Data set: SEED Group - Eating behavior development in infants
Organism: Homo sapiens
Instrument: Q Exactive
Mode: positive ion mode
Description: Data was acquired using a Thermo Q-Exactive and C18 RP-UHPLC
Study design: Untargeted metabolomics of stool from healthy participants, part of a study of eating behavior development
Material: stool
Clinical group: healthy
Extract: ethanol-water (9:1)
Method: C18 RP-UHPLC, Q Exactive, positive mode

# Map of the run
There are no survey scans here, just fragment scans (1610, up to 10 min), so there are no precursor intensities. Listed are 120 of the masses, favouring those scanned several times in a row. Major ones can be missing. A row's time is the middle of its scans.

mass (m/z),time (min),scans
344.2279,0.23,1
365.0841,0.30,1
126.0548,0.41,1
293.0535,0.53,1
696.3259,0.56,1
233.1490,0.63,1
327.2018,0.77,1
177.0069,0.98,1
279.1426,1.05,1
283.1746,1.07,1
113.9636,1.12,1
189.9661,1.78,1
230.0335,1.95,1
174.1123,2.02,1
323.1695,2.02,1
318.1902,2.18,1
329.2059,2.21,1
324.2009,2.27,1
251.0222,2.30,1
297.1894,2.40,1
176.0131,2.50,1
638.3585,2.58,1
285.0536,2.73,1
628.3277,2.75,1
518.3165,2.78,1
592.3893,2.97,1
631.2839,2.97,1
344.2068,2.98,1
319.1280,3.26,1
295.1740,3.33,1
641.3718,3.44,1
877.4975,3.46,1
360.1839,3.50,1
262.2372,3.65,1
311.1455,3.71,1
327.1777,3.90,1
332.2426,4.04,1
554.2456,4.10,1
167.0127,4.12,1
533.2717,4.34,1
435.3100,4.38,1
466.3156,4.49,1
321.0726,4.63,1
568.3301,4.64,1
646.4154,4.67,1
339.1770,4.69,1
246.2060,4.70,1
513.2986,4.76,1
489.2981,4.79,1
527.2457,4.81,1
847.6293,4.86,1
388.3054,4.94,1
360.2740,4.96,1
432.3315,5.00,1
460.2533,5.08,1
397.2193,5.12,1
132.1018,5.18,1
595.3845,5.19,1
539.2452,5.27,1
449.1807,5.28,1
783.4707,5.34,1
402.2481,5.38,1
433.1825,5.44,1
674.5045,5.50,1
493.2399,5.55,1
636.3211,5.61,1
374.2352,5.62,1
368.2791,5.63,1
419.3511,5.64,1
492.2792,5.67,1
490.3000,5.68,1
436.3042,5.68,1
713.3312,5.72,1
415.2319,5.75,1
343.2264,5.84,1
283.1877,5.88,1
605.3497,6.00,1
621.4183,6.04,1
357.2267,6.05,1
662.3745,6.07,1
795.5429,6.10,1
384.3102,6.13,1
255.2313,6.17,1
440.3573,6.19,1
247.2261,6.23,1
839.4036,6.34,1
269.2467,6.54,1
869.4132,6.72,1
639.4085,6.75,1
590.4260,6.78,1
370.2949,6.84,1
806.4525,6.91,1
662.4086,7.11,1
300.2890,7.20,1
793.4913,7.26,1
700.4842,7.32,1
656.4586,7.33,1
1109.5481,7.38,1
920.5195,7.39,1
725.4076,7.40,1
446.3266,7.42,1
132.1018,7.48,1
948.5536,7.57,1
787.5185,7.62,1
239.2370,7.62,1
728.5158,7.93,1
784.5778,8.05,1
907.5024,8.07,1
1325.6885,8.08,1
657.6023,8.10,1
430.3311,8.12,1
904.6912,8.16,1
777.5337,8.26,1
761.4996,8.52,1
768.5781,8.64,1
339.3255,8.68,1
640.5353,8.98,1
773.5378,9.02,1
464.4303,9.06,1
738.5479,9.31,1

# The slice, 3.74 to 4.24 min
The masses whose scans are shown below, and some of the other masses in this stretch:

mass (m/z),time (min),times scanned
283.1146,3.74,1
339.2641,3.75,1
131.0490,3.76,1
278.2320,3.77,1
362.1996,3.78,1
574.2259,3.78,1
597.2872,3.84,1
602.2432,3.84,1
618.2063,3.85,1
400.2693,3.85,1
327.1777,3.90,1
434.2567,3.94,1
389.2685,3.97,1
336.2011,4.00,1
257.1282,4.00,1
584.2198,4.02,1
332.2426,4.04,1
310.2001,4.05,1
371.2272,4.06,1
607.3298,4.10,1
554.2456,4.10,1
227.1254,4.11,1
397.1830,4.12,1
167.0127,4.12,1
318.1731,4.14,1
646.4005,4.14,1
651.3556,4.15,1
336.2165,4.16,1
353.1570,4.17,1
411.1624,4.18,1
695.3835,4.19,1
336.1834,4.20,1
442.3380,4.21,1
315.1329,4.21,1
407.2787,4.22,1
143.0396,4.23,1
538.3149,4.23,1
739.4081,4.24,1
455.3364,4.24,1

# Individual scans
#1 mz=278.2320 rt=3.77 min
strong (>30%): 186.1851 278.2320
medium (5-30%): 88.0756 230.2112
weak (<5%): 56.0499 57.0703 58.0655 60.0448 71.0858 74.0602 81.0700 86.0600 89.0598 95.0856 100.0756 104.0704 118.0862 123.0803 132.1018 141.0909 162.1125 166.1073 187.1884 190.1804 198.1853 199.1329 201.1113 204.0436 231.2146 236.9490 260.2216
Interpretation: Ion formula C14H32NO4+; adduct and structure open. (p = 0.97). Class: Organonitrogen compounds.
Annotated peaks: 278.2320 precursor; 230.2112 C13H28NO2+; 186.1851 C11H24NO+; 166.1073 C6H16NO4+; 162.1125 C7H16NO3+; 132.1018 C6H14NO2+; 123.0803 C8H11O+; 104.0704 C4H10NO2+; 88.0756 C4H10NO+; 86.0600 C4H8NO+; 74.0602 C3H8NO+; 58.0655 C3H8N+; 57.0703 C4H9+; 56.0499 C3H6N+

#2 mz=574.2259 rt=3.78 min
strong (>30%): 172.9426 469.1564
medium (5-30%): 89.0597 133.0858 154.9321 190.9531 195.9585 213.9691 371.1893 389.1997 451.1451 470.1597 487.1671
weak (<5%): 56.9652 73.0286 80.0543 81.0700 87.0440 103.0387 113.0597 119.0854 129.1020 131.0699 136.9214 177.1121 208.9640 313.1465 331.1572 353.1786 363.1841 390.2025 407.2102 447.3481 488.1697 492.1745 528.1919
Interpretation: Small ions: 89.0597 C4H9O2+. Possible markers: 89.0597 (polyethylene glycol unit).

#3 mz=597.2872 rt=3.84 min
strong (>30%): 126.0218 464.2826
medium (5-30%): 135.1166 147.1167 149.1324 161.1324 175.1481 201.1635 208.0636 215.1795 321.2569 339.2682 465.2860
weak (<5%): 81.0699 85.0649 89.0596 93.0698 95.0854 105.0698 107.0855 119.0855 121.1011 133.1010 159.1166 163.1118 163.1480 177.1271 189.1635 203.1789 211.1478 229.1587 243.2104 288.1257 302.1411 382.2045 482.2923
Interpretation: Ion formula C26H49N2O9S2+; adduct and structure open.

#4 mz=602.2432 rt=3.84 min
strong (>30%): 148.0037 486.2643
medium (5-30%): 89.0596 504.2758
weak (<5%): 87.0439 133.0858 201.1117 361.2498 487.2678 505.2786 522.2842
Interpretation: [M+Na]+ of C26H45NO9S2: taurodeoxycholic acid 3-sulfate, CC(CCC(=O)NCCS(=O)(=O)O)C1CCC2C3CCC4CC(OS(=O)(=O)O)CCC4(C)C3CC(O)C12C, or an isomer much like it. (p = 0.96). Class: Steroids and steroid derivatives.
Annotated peaks: 504.2758 C26H43NNaO5S+; 201.1117 C10H17O4+; 89.0596 C4H9O2+
Candidates for C26H45NO9S2 [M+Na]+, with the chance of each: taurodeoxycholic acid 3-sulfate, CC(CCC(=O)NCCS(=O)(=O)O)C1CCC2C3CCC4CC(OS(=O)(=O)O)CCC4(C)C3CC(O)C12C 0.34; Taurochenodeoxycholic acid 3-sulfate, CC(CCC(=O)NCCS(=O)(=O)O)C1CCC2C3C(O)CC4CC(OS(=O)(=O)O)CCC4(C)C3CCC12C 0.08; Taurochenodeoxycholic acid 7-sulfate, CC(CCC(=O)NCCS(=O)(=O)O)C1CCC2C3C(OS(=O)(=O)O)CC4CC(O)CCC4(C)C3CCC12C 0.05; other 0.53

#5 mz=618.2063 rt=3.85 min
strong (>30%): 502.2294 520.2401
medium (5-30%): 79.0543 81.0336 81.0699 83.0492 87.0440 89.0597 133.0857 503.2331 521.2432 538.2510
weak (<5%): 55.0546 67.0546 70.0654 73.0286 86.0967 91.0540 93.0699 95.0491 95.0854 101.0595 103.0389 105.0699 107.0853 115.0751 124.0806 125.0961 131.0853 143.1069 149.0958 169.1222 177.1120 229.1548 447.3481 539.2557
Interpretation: Tentative formulas, best first: C23H42NO14P2+, score 0.23. Losses from the precursor: SO3 to 538.2510. Small ions: 89.0597 C4H9O2+, 87.0440 C4H7O2+, 83.0492 C5H7O+, 81.0699 C6H9+, 81.0336 C5H5O+, 79.0543 C6H7+. Possible markers: 89.0597 (polyethylene glycol unit).

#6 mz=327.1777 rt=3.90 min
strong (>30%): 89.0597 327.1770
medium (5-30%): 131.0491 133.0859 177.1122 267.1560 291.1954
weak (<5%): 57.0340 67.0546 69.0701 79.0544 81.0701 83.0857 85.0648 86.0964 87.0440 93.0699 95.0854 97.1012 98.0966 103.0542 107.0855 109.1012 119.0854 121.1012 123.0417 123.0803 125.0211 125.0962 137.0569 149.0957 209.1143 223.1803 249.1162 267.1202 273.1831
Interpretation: Likely formula C15H28O6 ([M+Na]+, ion C15H28NaO6+). (p = 0.77).
Annotated peaks: 327.1770 precursor; 267.1560 C13H24NaO4+; 267.1202 C12H20NaO5+; 177.1122 C8H17O4+; 131.0491 C9H7O+; 109.1012 C8H13+; 107.0855 C8H11+; 95.0854 C7H11+; 89.0597 C4H9O2+; 81.0701 C6H9+; 67.0546 C5H7+

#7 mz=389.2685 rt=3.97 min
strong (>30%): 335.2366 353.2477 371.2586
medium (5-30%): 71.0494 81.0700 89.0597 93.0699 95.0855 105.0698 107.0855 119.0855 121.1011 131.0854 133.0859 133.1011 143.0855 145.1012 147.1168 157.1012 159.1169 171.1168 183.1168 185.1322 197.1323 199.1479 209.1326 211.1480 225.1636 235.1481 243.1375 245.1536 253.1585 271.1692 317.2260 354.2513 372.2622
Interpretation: Likely formula C24H40O6 ([M+H-2H2O]+, ion C24H37O4+). (p = 0.83). Class: Steroids and steroid derivatives.
Annotated peaks: 371.2586 C24H35O3+; 353.2477 C24H33O2+; 335.2366 C24H31O+; 317.2260 C24H29+; 271.1692 C18H23O2+; 245.1536 C16H21O2+; 243.1375 C16H19O2+; 225.1636 C17H21+; 211.1480 C16H19+; 209.1326 C16H17+; 199.1479 C15H19+; 197.1323 C15H17+; 185.1322 C14H17+; 183.1168 C14H15+; 171.1168 C13H15+; 159.1169 C12H15+; 157.1012 C12H13+; 147.1168 C11H15+; 145.1012 C11H13+; 143.0855 C11H11+; 131.0854 C10H11+; 119.0855 C9H11+; 107.0855 C8H11+; 105.0698 C8H9+; 95.0855 C7H11+; 93.0699 C7H9+; 81.0700 C6H9+; 71.0494 C4H7O+
Candidates, with the chance of each: 3beta,7alpha,12alpha-Trihydroxychol-5-en-24-oic Acid, CC(CCC(=O)O)C1CCC2C3C(O)C=C4CC(O)CCC4(C)C3CC(O)C12C as [M+H-H2O]+ 0.11; CC(CCC(=O)O)C1CCC2C3C(O)C(O)C4CC(O)CCC4(C)C3CC(O)C12C as [M+H-2H2O]+ 0.05; CC(CCC(=O)O)C1CCC2C3C(=O)C(O)C4CC(O)CCC4(C)C3CCC12C as [M+H-H2O]+ 0.04; other 0.80

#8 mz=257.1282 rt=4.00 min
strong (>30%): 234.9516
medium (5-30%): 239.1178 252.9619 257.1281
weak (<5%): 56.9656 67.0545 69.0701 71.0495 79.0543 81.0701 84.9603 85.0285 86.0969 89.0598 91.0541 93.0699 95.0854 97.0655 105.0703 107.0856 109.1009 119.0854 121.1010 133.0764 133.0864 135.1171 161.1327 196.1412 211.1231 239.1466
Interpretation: Tentative composition C15H17N2O2+. Much of the strong signal is not assigned to this ion.

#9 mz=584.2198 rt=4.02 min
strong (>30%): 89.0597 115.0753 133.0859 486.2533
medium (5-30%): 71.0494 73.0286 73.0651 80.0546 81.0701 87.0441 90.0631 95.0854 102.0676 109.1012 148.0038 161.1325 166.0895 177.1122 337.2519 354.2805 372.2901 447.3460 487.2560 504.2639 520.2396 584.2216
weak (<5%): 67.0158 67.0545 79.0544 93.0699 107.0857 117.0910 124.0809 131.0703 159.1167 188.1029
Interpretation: Losses from the precursor: SO3 to 504.2639. Small ions: 161.1325 C12H17+, 115.0753 C6H11O2+, 109.1012 C8H13+, 95.0854 C7H11+, 89.0597 C4H9O2+, 87.0441 C4H7O2+, 81.0701 C6H9+, 73.0651 C4H9O+, 73.0286 C3H5O2+, 71.0494 C4H7O+. Possible markers: 89.0597 (polyethylene glycol unit).

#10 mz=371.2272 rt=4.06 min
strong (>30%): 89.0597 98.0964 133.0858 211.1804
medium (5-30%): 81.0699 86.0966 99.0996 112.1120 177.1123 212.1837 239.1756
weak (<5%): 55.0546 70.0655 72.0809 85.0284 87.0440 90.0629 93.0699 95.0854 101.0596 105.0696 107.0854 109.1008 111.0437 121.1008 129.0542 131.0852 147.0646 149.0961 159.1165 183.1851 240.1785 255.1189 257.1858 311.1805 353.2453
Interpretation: Tentative composition C16H35O9+. A better scan would help confirm this. (p = 0.73).
Annotated peaks: 177.1123 C8H17O4+; 107.0854 C8H11+; 95.0854 C7H11+; 93.0699 C7H9+; 89.0597 C4H9O2+; 85.0284 C4H5O2+; 81.0699 C6H9+

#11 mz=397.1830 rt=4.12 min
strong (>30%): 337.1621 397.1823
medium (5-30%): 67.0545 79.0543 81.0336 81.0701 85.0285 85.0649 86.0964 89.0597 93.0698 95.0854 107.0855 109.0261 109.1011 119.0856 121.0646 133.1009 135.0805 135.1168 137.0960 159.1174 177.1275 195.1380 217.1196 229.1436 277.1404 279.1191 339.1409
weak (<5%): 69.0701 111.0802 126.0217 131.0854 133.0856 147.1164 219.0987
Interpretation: Losses from the precursor: C2H4O2 to 337.1621, C6H12O6 to 217.1196. Small ions: 159.1174 C12H15+, 147.1164 C11H15+, 137.0960 C9H13O+, 135.1168 C10H15+, 135.0805 C9H11O+, 131.0854 C10H11+, 119.0856 C9H11+, 109.1011 C8H13+, 107.0855 C8H11+, 95.0854 C7H11+, 93.0698 C7H9+, 89.0597 C4H9O2+, 86.0964 C5H12N+, 85.0649 C5H9O+, 85.0285 C4H5O2+, 81.0701 C6H9+, 81.0336 C5H5O+, 79.0543 C6H7+, 69.0701 C5H9+, 67.0545 C5H7+. Possible markers: 89.0597 (polyethylene glycol unit), 86.0964 (leucine or isoleucine immonium).

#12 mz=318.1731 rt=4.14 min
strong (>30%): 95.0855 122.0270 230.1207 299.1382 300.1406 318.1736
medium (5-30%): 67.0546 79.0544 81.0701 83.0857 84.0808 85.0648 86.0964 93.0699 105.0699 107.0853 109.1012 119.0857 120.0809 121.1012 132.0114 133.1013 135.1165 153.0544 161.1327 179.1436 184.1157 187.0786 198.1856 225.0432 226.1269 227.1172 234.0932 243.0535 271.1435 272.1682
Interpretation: Likely formula C15H27NO4S ([M+H]+, ion C15H28NO4S+). A better scan would help confirm this. (p = 0.73).
Annotated peaks: 318.1736 precursor; 272.1682 C14H26NO2S+; 230.1207 C11H20NO2S+; 226.1269 C12H20NOS+; 198.1856 C12H24NO+; 187.0786 C9H15O2S+; 184.1157 C10H18NS+; 179.1436 C12H19O+; 161.1327 C12H17+; 153.0544 C8H9O3+; 135.1165 C10H15+; 132.0114 C4H6NO2S+; 122.0270 C3H8NO2S+; 120.0809 C8H10N+; 119.0857 C9H11+; 109.1012 C8H13+; 107.0853 C8H11+; 105.0699 C8H9+; 95.0855 C7H11+; 93.0699 C7H9+; 86.0964 C5H12N+; 85.0648 C5H9O+; 84.0808 C5H10N+; 83.0857 C6H11+; 81.0701 C6H9+; 79.0544 C6H7+; 67.0546 C5H7+

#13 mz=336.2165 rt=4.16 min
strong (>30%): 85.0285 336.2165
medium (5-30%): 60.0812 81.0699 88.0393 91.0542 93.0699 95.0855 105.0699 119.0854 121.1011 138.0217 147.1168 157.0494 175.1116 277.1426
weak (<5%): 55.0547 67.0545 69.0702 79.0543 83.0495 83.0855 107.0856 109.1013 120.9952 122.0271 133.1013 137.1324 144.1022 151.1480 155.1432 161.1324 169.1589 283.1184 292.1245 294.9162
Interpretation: A weak lead: CAR 12:4, C19H29NO4, [M+H]+. (p = 0.63).
Annotated peaks: 336.2165 precursor; 277.1426 C16H21O4+; 175.1116 C12H15O+; 157.0494 C7H9O4+; 147.1168 C11H15+; 137.1324 C10H17+; 119.0854 C9H11+; 105.0699 C8H9+; 95.0855 C7H11+; 93.0699 C7H9+; 91.0542 C7H7+; 88.0393 C3H6NO2+; 85.0285 C4H5O2+; 83.0855 C6H11+; 81.0699 C6H9+; 79.0543 C6H7+; 60.0812 C3H10N+

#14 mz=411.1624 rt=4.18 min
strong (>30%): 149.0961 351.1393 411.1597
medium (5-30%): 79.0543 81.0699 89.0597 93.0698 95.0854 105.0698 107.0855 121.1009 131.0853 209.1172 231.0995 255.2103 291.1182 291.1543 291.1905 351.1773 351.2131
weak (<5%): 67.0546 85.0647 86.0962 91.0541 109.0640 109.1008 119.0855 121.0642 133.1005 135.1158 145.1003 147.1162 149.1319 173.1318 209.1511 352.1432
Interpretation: Losses from the precursor: C6H12O6 to 231.0995. Small ions: 173.1318 C13H17+, 149.1319 C11H17+, 149.0961 C10H13O+, 147.1162 C11H15+, 145.1003 C11H13+, 131.0853 C10H11+, 119.0855 C9H11+, 109.1008 C8H13+, 107.0855 C8H11+, 105.0698 C8H9+, 95.0854 C7H11+, 93.0698 C7H9+, 91.0541 C7H7+, 89.0597 C4H9O2+, 86.0962 C5H12N+, 85.0647 C5H9O+, 81.0699 C6H9+, 79.0543 C6H7+, 67.0546 C5H7+.

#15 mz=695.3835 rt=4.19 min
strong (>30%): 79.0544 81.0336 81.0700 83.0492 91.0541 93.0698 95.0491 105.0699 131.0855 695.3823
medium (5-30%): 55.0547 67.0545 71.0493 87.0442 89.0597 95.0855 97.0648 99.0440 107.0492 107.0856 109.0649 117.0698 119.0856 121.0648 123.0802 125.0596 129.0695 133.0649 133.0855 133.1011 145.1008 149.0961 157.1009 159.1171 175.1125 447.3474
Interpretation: Likely formula C31H60O15 ([M+Na]+, ion C31H60NaO15+). Another ion of the same compound would help confirm this. (p = 0.83).
Annotated peaks: 695.3823 precursor; 447.3474 C28H47O4+; 175.1125 C12H15O+; 159.1171 C12H15+; 157.1009 C12H13+; 149.0961 C10H13O+; 145.1008 C11H13+; 133.0649 C9H9O+; 131.0855 C10H11+; 129.0695 C10H9+; 125.0596 C7H9O2+; 123.0802 C8H11O+; 121.0648 C8H9O+; 119.0856 C9H11+; 117.0698 C9H9+; 109.0649 C7H9O+; 107.0856 C8H11+; 107.0492 C7H7O+; 105.0699 C8H9+; 99.0440 C5H7O2+; 97.0648 C6H9O+; 95.0855 C7H11+; 95.0491 C6H7O+; 93.0698 C7H9+; 91.0541 C7H7+; 89.0597 C4H9O2+; 87.0442 C4H7O2+; 83.0492 C5H7O+; 81.0700 C6H9+; 81.0336 C5H5O+; 79.0544 C6H7+; 71.0493 C4H7O+; 67.0545 C5H7+; 55.0547 C4H7+

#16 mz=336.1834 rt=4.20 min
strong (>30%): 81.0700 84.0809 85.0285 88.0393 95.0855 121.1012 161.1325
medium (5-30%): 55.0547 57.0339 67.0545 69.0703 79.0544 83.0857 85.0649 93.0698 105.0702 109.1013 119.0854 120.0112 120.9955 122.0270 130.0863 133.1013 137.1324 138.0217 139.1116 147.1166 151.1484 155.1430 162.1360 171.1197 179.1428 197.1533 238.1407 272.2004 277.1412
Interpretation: Tentative composition C15H30NO5S+. (p = 0.55).
Annotated peaks: 197.1533 C12H21O2+; 179.1428 C12H19O+; 171.1197 C10H19S+; 161.1325 C12H17+; 155.1430 C10H19O+; 151.1484 C11H19+; 147.1166 C11H15+; 139.1116 C9H15O+; 138.0217 C3H8NO3S+; 137.1324 C10H17+; 130.0863 C6H12NO2+; 122.0270 C3H8NO2S+; 120.9955 C3H5O3S+; 120.0112 C3H6NO2S+; 119.0854 C9H11+; 109.1013 C8H13+; 105.0702 C8H9+; 95.0855 C7H11+; 93.0698 C7H9+; 88.0393 C3H6NO2+; 85.0649 C5H9O+; 85.0285 C4H5O2+; 84.0809 C5H10N+; 83.0857 C6H11+; 81.0700 C6H9+; 79.0544 C6H7+; 69.0703 C5H9+; 67.0545 C5H7+; 57.0339 C3H5O+; 55.0547 C4H7+

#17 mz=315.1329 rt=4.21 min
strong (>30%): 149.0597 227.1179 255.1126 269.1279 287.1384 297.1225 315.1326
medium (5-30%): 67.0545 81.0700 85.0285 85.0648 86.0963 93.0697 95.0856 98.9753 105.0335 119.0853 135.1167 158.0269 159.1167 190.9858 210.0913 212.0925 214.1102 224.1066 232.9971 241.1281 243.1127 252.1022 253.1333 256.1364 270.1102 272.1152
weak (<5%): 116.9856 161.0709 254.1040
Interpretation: Likely metal adduct ion. (p = 0.53)

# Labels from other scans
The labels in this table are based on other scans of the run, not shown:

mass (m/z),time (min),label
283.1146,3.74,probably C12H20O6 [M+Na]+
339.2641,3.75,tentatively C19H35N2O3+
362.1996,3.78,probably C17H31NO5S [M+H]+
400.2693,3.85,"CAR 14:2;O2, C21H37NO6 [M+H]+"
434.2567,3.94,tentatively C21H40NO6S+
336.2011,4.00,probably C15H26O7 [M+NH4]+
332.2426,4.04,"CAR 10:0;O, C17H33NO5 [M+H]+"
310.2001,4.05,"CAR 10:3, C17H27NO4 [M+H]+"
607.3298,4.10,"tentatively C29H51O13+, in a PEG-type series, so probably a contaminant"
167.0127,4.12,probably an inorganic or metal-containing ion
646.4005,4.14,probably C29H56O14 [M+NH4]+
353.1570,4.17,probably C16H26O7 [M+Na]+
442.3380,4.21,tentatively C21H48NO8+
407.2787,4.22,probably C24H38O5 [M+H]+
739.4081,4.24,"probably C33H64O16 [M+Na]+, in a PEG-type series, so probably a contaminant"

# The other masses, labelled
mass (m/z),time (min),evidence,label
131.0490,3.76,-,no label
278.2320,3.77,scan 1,C14H32NO4+
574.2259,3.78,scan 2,no label
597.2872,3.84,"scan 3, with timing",probably [M+NH4]+ of the molecule that gives 602.2432 (taurodeoxycholic acid 3-sulfate or an isomer)
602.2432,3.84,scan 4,"taurodeoxycholic acid 3-sulfate or an isomer, C26H45NO9S2 [M+Na]+"
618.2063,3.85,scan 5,no label
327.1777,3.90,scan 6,probably C15H28O6 [M+Na]+
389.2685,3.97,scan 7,probably C24H40O6 [M+H-2H2O]+
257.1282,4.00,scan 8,tentatively C15H17N2O2+ (the spectrum may be mixed)
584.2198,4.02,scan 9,no label
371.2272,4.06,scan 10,tentatively C16H35O9+
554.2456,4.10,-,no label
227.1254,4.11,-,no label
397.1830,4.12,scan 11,no label
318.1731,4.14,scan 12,probably C15H27NO4S [M+H]+
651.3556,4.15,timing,probably [M+Na]+ of the molecule that gives 646.4005 (C29H56O14)
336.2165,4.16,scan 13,"tentatively CAR 12:4, C19H29NO4 [M+H]+"
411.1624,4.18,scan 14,no label
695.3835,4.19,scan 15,"probably C31H60O15 [M+Na]+, in a PEG-type series, so probably a contaminant"
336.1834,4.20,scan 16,tentatively C15H30NO5S+
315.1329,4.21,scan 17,probably a metal adduct ion
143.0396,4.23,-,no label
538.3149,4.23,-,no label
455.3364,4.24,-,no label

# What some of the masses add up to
- At 3.84 min, 2 masses probably come from one molecule, taurodeoxycholic acid 3-sulfate or an isomer (C26H45NO9S2): 602.2432 [M+Na]+ and 597.2872 [M+NH4]+.
- At 4.14 min, 2 masses probably come from one molecule, C29H56O14: 646.4005 [M+NH4]+ and 651.3556 [M+Na]+.